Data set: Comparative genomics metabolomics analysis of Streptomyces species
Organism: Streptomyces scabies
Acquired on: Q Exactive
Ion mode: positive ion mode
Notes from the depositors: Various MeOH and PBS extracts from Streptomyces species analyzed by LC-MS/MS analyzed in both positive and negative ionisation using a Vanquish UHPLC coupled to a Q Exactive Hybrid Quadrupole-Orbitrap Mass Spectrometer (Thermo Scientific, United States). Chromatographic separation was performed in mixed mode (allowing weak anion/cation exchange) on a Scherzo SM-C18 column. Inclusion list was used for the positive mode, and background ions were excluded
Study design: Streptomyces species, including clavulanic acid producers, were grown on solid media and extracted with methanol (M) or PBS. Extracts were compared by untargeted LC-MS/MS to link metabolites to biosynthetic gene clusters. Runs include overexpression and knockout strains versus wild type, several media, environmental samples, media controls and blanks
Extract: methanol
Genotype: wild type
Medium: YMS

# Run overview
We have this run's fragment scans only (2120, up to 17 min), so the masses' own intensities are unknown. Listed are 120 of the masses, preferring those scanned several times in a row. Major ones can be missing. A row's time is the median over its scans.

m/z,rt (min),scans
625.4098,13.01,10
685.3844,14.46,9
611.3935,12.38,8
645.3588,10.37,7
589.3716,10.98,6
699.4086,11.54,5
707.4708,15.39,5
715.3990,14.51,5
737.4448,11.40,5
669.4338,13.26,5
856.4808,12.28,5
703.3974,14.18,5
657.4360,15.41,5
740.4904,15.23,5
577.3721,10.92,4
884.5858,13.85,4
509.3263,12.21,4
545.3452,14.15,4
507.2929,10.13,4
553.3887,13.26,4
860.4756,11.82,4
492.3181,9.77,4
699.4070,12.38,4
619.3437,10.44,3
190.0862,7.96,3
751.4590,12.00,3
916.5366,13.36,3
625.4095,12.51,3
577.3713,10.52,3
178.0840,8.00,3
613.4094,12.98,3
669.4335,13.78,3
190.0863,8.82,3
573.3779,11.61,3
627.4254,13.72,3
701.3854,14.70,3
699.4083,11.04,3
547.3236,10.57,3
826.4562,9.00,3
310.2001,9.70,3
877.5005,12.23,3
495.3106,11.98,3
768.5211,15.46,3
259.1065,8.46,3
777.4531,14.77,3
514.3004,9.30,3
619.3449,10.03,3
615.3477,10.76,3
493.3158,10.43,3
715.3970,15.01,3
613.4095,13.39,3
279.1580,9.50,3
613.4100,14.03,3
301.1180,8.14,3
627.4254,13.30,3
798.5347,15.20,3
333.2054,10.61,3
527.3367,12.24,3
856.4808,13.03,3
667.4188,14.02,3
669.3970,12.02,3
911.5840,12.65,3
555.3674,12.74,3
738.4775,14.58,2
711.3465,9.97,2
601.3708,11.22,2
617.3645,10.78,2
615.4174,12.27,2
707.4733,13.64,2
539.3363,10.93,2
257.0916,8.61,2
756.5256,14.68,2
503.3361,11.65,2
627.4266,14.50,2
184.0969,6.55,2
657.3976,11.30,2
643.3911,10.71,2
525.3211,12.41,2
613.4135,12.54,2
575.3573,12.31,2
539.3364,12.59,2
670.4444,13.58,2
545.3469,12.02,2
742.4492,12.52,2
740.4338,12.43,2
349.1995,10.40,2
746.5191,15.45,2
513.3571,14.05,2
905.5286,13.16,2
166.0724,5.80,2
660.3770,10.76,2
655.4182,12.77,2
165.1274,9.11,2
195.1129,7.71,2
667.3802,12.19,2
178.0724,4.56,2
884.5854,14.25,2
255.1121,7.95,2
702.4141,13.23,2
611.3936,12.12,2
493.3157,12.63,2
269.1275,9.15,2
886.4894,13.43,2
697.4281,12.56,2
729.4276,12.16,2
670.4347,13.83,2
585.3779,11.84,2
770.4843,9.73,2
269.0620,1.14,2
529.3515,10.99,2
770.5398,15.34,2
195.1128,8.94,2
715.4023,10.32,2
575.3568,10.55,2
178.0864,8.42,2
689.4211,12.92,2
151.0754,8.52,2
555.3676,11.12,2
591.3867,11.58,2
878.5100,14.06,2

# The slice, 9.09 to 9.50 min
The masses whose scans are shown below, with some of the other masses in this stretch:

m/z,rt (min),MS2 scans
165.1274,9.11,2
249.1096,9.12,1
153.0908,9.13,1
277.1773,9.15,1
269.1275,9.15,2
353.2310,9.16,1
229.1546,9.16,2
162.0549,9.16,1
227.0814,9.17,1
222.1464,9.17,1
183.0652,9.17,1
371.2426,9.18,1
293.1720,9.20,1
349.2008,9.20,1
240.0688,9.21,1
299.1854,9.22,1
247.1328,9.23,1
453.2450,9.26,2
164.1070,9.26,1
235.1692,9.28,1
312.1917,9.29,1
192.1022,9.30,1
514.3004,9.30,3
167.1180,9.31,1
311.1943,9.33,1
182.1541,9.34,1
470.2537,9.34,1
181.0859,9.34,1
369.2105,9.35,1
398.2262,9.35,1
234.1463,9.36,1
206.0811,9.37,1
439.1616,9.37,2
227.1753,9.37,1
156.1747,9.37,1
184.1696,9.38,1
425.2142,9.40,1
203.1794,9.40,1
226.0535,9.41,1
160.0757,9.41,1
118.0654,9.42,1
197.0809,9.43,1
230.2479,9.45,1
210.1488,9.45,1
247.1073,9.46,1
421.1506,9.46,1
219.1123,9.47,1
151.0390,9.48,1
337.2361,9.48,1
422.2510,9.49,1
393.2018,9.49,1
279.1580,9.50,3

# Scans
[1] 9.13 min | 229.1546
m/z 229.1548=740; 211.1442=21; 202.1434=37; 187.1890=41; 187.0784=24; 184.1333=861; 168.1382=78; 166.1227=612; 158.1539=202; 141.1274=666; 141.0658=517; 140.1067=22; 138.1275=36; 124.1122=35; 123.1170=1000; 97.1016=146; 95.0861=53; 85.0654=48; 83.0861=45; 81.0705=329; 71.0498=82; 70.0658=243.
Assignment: Ion formula probably C11H21N2O3+. (p = 0.86).
Fragment ions: 70.0658 = C4H8N+; 71.0498 = C4H7O+; 81.0705 = C6H9+; 83.0861 = C6H11+; 85.0654 = C5H9O+; 95.0861 = C7H11+; 97.1016 = C7H13+; 123.1170 = C9H15+; 141.0658 = C6H9N2O2+ (loss of C5H12O); 141.1274 = C9H17O+ (loss of C2H4N2O2); 158.1539 = C9H20NO+ (loss of C2HNO2); 166.1227 = C10H16NO+ (loss of CH5NO2); 168.1382 = C10H18NO+ (loss of CH3NO2); 184.1333 = C10H18NO2+ (loss of CH3NO); 229.1548 = precursor

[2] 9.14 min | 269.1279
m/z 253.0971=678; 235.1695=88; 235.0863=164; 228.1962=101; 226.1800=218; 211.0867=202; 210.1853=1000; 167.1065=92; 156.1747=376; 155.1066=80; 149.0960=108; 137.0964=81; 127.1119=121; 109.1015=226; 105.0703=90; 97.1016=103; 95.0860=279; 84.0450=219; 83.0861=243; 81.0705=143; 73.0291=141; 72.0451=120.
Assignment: Small ions: 149.0960 C10H13O+, 137.0964 C9H13O+, 127.1119 C8H15O+, 109.1015 C8H13+, 105.0703 C8H9+, 97.1016 C7H13+, 95.0860 C7H11+, 84.0450 C4H6NO+, 83.0861 C6H11+, 81.0705 C6H9+. Commonly read as 84.0450 (glutamate or glutamine fragment), though other structures fit. Formula: undetermined. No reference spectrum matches.

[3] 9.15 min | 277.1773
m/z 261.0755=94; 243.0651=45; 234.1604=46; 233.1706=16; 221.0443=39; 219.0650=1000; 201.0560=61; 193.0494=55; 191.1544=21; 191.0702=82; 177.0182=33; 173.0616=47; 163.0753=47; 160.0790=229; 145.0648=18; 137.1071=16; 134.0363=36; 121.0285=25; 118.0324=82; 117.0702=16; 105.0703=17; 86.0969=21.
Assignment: Ion formula C15H26NaO3+; adduct and structure open. Another ion of the same compound would help confirm this. Some main peaks are unassigned, so the spectrum may be mixed.

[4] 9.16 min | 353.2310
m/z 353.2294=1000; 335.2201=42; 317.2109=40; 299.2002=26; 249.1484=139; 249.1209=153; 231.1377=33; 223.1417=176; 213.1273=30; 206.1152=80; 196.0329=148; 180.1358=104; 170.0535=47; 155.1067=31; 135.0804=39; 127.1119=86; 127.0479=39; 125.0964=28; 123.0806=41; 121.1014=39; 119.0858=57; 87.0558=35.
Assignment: Neutral losses: H2O to 335.2201, 2 H2O to 317.2109, 3 H2O to 299.2002. Small ions: 155.1067 C9H15O2+, 135.0804 C9H11O+, 127.1119 C8H15O+, 125.0964 C8H13O+, 123.0806 C8H11O+, 121.1014 C9H13+, 119.0858 C9H11+, 87.0558 C3H7N2O+. Formula: undetermined. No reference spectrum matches.

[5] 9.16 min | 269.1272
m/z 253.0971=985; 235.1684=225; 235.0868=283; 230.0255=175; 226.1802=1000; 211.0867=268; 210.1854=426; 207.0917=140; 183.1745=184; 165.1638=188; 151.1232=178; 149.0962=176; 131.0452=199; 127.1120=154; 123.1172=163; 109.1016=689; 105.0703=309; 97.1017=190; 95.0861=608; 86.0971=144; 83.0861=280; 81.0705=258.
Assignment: Small ions: 151.1232 C9H15N2+, 149.0962 C10H13O+, 127.1120 C8H15O+, 123.1172 C9H15+, 109.1016 C8H13+, 105.0703 C8H9+, 97.1017 C7H13+, 95.0861 C7H11+, 83.0861 C6H11+, 81.0705 C6H9+. Formula: undetermined. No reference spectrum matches.

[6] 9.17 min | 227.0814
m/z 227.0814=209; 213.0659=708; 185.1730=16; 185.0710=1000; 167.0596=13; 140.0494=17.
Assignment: Tentatively methyl 9H-pyrido[3,4-b]indole-3-carboxylate, COC(=O)c1cc2c(cn1)[nH]c1ccccc12 (C13H10N2O2, [M+H]+). (p = 0.63).
Fragment ions: 185.0710 = C11H9N2O+ (loss of C2H2O); 213.0659 = C12H9N2O2+ (loss of CH2); 227.0814 = precursor
Chance of each structure for C13H10N2O2 [M+H]+: methyl 9H-pyrido[3,4-b]indole-3-carboxylate, COC(=O)c1cc2c(cn1)[nH]c1ccccc12 0.63; COC(=O)c1nccc2c1[nH]c1ccccc12 0.12; not listed 0.25

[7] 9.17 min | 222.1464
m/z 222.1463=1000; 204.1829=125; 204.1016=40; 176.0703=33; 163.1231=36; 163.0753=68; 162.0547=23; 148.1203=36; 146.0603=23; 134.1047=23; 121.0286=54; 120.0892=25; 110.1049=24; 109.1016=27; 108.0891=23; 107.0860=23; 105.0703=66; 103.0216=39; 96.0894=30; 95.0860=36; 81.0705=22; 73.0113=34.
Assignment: Ion formula C11H21NNaO2+; adduct and structure open. Another ion of the same compound would help confirm this.

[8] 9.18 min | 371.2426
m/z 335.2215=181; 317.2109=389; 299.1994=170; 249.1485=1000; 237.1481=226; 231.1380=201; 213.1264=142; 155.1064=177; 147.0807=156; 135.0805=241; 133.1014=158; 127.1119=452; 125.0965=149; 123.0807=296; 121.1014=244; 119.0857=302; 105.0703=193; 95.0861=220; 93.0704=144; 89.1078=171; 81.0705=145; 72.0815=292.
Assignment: Neutral losses: 2 H2O to 335.2215, 3 H2O to 317.2109. Small ions: 135.0805 C9H11O+, 133.1014 C10H13+, 127.1119 C8H15O+, 125.0965 C8H13O+, 123.0807 C8H11O+, 121.1014 C9H13+, 119.0857 C9H11+, 105.0703 C8H9+, 95.0861 C7H11+, 93.0704 C7H9+, 89.1078 C4H13N2+. Formula: undetermined. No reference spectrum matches.

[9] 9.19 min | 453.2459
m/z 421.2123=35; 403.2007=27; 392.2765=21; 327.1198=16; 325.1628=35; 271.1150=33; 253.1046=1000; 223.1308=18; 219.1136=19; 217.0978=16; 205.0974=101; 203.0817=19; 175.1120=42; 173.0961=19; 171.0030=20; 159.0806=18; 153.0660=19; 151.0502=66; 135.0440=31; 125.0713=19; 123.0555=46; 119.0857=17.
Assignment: Ion formula probably C20H33N6O6+. This scan alone may not settle the call. (p = 0.68).
Fragment ions: 123.0555 = C6H7N2O+; 151.0502 = C7H7N2O2+; 175.1120 = C12H15O+; 205.0974 = C11H13N2O2+; 253.1046 = C9H13N6O3+

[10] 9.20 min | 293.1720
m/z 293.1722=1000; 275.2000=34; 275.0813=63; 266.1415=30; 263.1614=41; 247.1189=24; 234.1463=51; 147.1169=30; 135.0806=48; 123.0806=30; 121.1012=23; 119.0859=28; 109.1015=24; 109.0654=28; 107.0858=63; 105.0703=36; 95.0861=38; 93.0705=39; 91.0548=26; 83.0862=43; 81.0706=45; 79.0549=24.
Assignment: Neutral losses: CH2O to 263.1614. Small ions: 123.0806 C8H11O+, 121.1012 C9H13+, 109.1015 C8H13+, 109.0654 C7H9O+, 107.0858 C8H11+, 95.0861 C7H11+, 91.0548 C7H7+. Commonly read as 91.0548 (benzyl or tropylium), though other structures fit. Formula: undetermined. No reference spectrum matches.

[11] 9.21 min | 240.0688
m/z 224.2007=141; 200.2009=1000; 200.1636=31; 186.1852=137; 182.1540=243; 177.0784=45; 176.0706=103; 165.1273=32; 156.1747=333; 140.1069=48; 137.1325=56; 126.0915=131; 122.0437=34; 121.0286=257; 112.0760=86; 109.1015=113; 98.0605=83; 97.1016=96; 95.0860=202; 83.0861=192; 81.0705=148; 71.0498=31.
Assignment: Ion formula probably C11H14NO3S+. This scan alone may not settle the call. Some main peaks are unassigned, so the spectrum may be mixed.

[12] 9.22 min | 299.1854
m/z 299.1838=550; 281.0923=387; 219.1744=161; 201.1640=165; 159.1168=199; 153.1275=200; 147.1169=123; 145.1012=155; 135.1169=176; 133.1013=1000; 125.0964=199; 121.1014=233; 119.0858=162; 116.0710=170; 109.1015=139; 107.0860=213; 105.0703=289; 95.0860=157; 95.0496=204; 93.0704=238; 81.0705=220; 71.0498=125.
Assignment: Neutral losses: C6H10O4 to 153.1275. Small ions: 153.1275 C10H17O+, 147.1169 C11H15+, 135.1169 C10H15+, 133.1013 C10H13+, 125.0964 C8H13O+, 121.1014 C9H13+, 119.0858 C9H11+, 109.1015 C8H13+, 107.0860 C8H11+, 105.0703 C8H9+, 95.0860 C7H11+, 95.0496 C6H7O+, 93.0704 C7H9+. Formula: undetermined. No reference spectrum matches.

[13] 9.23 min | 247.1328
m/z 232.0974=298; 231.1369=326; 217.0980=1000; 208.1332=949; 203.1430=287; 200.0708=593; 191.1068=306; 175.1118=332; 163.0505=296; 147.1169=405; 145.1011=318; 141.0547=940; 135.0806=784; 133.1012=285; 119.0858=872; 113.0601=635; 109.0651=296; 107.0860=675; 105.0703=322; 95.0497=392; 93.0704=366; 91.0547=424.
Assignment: Ion formula C15H19O3+; adduct and structure open. (p = 1.00).
Fragment ions: 91.0547 = C7H7+; 93.0704 = C7H9+; 95.0497 = C6H7O+; 105.0703 = C8H9+; 107.0860 = C8H11+; 109.0651 = C7H9O+; 113.0601 = C6H9O2+; 119.0858 = C9H11+; 133.1012 = C10H13+; 135.0806 = C9H11O+; 141.0547 = C7H9O3+; 145.1011 = C11H13+; 147.1169 = C11H15+; 175.1118 = C12H15O+ (loss of C3H4O2); 191.1068 = C12H15O2+ (loss of C3H4O); 203.1430 = C14H19O+ (loss of CO2)

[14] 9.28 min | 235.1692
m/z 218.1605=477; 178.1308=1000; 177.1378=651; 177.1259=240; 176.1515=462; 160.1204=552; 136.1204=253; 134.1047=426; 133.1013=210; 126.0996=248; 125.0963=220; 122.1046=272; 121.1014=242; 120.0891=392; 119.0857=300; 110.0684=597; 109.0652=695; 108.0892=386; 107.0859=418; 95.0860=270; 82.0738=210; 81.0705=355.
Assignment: C15H23O2+; most likely C15H22O2 as [M+H]+. No structure assigned. Some main peaks are unassigned, so the spectrum may be mixed.

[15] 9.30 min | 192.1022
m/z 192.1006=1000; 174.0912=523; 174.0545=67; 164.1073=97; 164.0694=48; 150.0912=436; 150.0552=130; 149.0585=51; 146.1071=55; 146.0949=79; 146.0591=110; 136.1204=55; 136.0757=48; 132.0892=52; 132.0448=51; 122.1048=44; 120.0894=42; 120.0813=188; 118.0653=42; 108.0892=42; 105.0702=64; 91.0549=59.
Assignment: Neutral losses: H2O to 174.0912, CO to 164.1073, C2H2O to 150.0912, C3H6 to 150.0552. Tentative formulas, best first: C11H14NO2+, score 0.93. Top candidate: [M+H]+ of C11H13NO2. Under C11H14NO2+: fragment formulas: 174.0912 C11H12NO+, 164.1073 C10H14NO+, 150.0912 C9H12NO+, 150.0552 C8H8NO2+, 136.0757 C8H10NO+, 132.0448 C8H6NO+, 120.0813 C8H10N+, 118.0653 C8H8N+, 105.0702 C8H9+, 91.0549 C7H7+. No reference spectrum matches.

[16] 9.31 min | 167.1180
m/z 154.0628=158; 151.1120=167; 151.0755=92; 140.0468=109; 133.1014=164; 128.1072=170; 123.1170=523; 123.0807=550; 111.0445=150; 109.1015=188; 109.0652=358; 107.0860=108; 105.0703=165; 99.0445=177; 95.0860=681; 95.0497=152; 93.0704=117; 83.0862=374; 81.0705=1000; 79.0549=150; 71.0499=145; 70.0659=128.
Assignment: Ion formula probably C9H15N2O+. (p = 0.79).
Fragment ions: 70.0659 = C4H8N+ (loss of C5H7NO); 71.0499 = C4H7O+ (loss of C5H8N2); 79.0549 = C6H7+ (loss of C3H8N2O); 81.0705 = C6H9+ (loss of C3H6N2O); 83.0862 = C6H11+ (loss of C3H4N2O); 93.0704 = C7H9+ (loss of C2H6N2O); 95.0497 = C6H7O+ (loss of C3H8N2); 95.0860 = C7H11+ (loss of C2H4N2O); 105.0703 = C8H9+ (loss of CH6N2O); 107.0860 = C8H11+ (loss of CH4N2O); 109.0652 = C7H9O+ (loss of C2H6N2); 109.1015 = C8H13+ (loss of CH2N2O); 123.0807 = C8H11O+ (loss of CH4N2); 128.1072 = C7H14NO+ (loss of C2HN)

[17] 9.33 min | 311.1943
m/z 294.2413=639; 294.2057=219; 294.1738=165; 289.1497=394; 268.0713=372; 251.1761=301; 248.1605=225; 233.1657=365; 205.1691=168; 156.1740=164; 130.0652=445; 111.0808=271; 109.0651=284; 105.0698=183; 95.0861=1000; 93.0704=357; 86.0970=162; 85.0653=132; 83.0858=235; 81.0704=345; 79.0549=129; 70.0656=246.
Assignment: Small ions: 111.0808 C7H11O+, 109.0651 C7H9O+, 105.0698 C8H9+, 95.0861 C7H11+, 93.0704 C7H9+, 86.0970 C5H12N+, 85.0653 C5H9O+, 83.0858 C6H11+, 81.0704 C6H9+, 70.0656 C4H8N+. Commonly read as 86.0970 (leucine or isoleucine immonium), 70.0656 (proline immonium), though other structures fit. Formula: undetermined. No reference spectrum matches.

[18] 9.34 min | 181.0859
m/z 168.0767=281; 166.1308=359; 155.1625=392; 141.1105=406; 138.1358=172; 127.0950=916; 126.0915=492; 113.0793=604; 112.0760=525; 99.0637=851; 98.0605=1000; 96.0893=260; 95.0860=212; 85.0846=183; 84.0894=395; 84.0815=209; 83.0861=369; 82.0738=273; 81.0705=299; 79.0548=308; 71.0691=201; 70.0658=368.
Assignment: Neutral losses: C3H2O3 to 95.0860. Small ions: 168.0767 C7H10N3O2+, 112.0760 C6H10NO+, 95.0860 C7H11+, 83.0861 C6H11+, 81.0705 C6H9+. Formula: undetermined. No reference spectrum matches.

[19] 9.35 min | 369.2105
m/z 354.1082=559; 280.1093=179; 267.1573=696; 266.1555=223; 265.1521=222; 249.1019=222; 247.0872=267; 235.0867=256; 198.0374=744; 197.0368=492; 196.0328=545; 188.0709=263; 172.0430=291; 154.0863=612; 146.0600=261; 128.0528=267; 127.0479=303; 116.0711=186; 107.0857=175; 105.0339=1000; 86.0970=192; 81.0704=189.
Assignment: Small ions: 154.0863 C8H12NO2+, 146.0600 C9H8NO+, 116.0711 C5H10NO2+, 107.0857 C8H11+, 86.0970 C5H12N+, 81.0704 C6H9+. Commonly read as 86.0970 (leucine or isoleucine immonium), though other structures fit. Formula: undetermined. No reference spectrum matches.

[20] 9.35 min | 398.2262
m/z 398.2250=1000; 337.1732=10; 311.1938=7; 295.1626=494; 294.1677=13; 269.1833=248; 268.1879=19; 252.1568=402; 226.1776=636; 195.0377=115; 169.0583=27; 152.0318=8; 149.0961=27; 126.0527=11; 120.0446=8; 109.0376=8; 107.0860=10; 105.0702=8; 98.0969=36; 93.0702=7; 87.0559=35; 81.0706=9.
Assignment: Neutral losses: C5H7NO3 to 269.1833. Small ions: 98.0969 C6H12N+, 87.0559 C3H7N2O+. Formula: undetermined. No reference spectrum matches.

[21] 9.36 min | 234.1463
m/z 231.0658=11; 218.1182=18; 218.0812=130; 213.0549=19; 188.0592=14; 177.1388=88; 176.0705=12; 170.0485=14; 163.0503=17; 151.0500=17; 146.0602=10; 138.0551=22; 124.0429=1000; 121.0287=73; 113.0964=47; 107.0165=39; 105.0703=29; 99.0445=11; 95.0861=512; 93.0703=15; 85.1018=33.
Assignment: Ion formula C12H21NNaO2+; adduct and structure open. Another ion of the same compound would help confirm this. Some main peaks are unassigned, so the spectrum may be mixed.

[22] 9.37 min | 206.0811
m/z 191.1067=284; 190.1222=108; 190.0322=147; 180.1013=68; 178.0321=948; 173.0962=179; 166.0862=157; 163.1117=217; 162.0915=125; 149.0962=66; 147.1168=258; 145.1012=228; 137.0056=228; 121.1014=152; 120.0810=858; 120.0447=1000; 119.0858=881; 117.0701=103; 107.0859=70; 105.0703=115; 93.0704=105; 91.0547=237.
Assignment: Ion formula probably C11H12NO3+. (p = 0.77).
Fragment ions: 91.0547 = C7H7+; 93.0704 = C7H9+; 105.0703 = C8H9+; 107.0859 = C8H11+ (loss of C3HNO3); 117.0701 = C9H9+ (loss of C2H3NO3); 119.0858 = C9H11+ (loss of C2HNO3); 120.0447 = C7H6NO+ (loss of C4H6O2); 120.0810 = C8H10N+ (loss of C3H2O3); 162.0915 = C10H12NO+ (loss of CO2)

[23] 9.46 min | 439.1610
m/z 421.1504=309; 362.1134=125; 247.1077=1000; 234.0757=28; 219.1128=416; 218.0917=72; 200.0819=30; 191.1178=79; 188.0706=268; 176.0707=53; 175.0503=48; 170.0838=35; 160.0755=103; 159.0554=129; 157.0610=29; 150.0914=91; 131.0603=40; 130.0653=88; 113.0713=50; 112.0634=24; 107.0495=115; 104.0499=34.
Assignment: [M+H]+ of C22H22N4O6; a weak lead is O-thaxtomin A, CN1C(=O)C(O)(Cc2ccccc2O)N(C)C(=O)C1Cc1c[nH]c2cccc([N+](=O)[O-])c12 or something close to it. (p = 0.51). Likely class: Carboxylic acids and derivatives.
Fragment ions: 107.0495 = C7H7O+; 113.0713 = C5H9N2O+; 130.0653 = C9H8N+; 131.0603 = C8H7N2+; 150.0914 = C9H12NO+; 159.0554 = C9H7N2O+; 160.0755 = C10H10NO+; 175.0503 = C9H7N2O2+; 176.0707 = C10H10NO2+; 188.0706 = C11H10NO2+; 191.1178 = C11H15N2O+; 219.1128 = C12H15N2O2+; 247.1077 = C13H15N2O3+; 362.1134 = C20H16N3O4+ (loss of C2H7NO2); 421.1504 = C22H21N4O5+ (loss of H2O)

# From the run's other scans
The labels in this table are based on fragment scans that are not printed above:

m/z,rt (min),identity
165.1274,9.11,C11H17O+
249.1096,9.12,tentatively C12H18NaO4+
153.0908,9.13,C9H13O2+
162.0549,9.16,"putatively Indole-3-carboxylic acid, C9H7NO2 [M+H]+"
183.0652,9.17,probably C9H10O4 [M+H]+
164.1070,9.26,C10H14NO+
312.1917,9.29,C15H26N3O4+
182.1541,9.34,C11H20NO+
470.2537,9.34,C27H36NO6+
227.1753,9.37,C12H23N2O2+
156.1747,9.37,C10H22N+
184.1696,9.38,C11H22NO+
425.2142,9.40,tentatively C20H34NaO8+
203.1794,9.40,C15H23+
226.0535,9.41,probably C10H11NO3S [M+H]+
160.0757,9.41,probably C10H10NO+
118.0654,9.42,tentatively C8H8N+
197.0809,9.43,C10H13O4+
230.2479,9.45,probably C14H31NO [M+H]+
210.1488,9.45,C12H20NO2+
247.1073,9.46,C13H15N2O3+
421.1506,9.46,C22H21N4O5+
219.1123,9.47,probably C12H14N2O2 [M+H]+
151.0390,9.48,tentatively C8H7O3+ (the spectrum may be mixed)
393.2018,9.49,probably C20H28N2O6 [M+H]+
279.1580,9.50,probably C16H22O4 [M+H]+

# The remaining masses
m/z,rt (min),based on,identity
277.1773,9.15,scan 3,probably C15H26NaO3+ (the spectrum may be mixed)
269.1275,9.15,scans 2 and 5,unlabelled
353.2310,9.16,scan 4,unlabelled
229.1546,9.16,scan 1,tentatively C11H21N2O3+
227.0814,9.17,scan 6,"tentatively methyl 9H-pyrido[3,4-b]indole-3-carboxylate, C13H10N2O2 [M+H]+"
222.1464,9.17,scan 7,probably C11H21NNaO2+
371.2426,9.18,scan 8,unlabelled
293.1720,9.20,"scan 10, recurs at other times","unlabelled (perhaps background, or a peak's tail)"
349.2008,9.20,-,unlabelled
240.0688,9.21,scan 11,tentatively C11H14NO3S+ (the spectrum may be mixed)
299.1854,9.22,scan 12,unlabelled
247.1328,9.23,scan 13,C15H19O3+
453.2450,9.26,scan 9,tentatively C20H33N6O6+
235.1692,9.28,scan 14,probably C15H22O2 [M+H]+ (the spectrum may be mixed)
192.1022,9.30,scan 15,unlabelled
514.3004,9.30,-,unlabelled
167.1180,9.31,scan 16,tentatively C9H15N2O+
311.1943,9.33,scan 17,unlabelled
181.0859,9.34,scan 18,unlabelled
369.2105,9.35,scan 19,unlabelled
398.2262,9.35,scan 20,unlabelled
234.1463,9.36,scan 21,probably C12H21NNaO2+ (the spectrum may be mixed)
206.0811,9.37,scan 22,tentatively C11H12NO3+
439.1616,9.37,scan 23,"tentatively O-thaxtomin A or an isomer, C22H22N4O6 [M+H]+"
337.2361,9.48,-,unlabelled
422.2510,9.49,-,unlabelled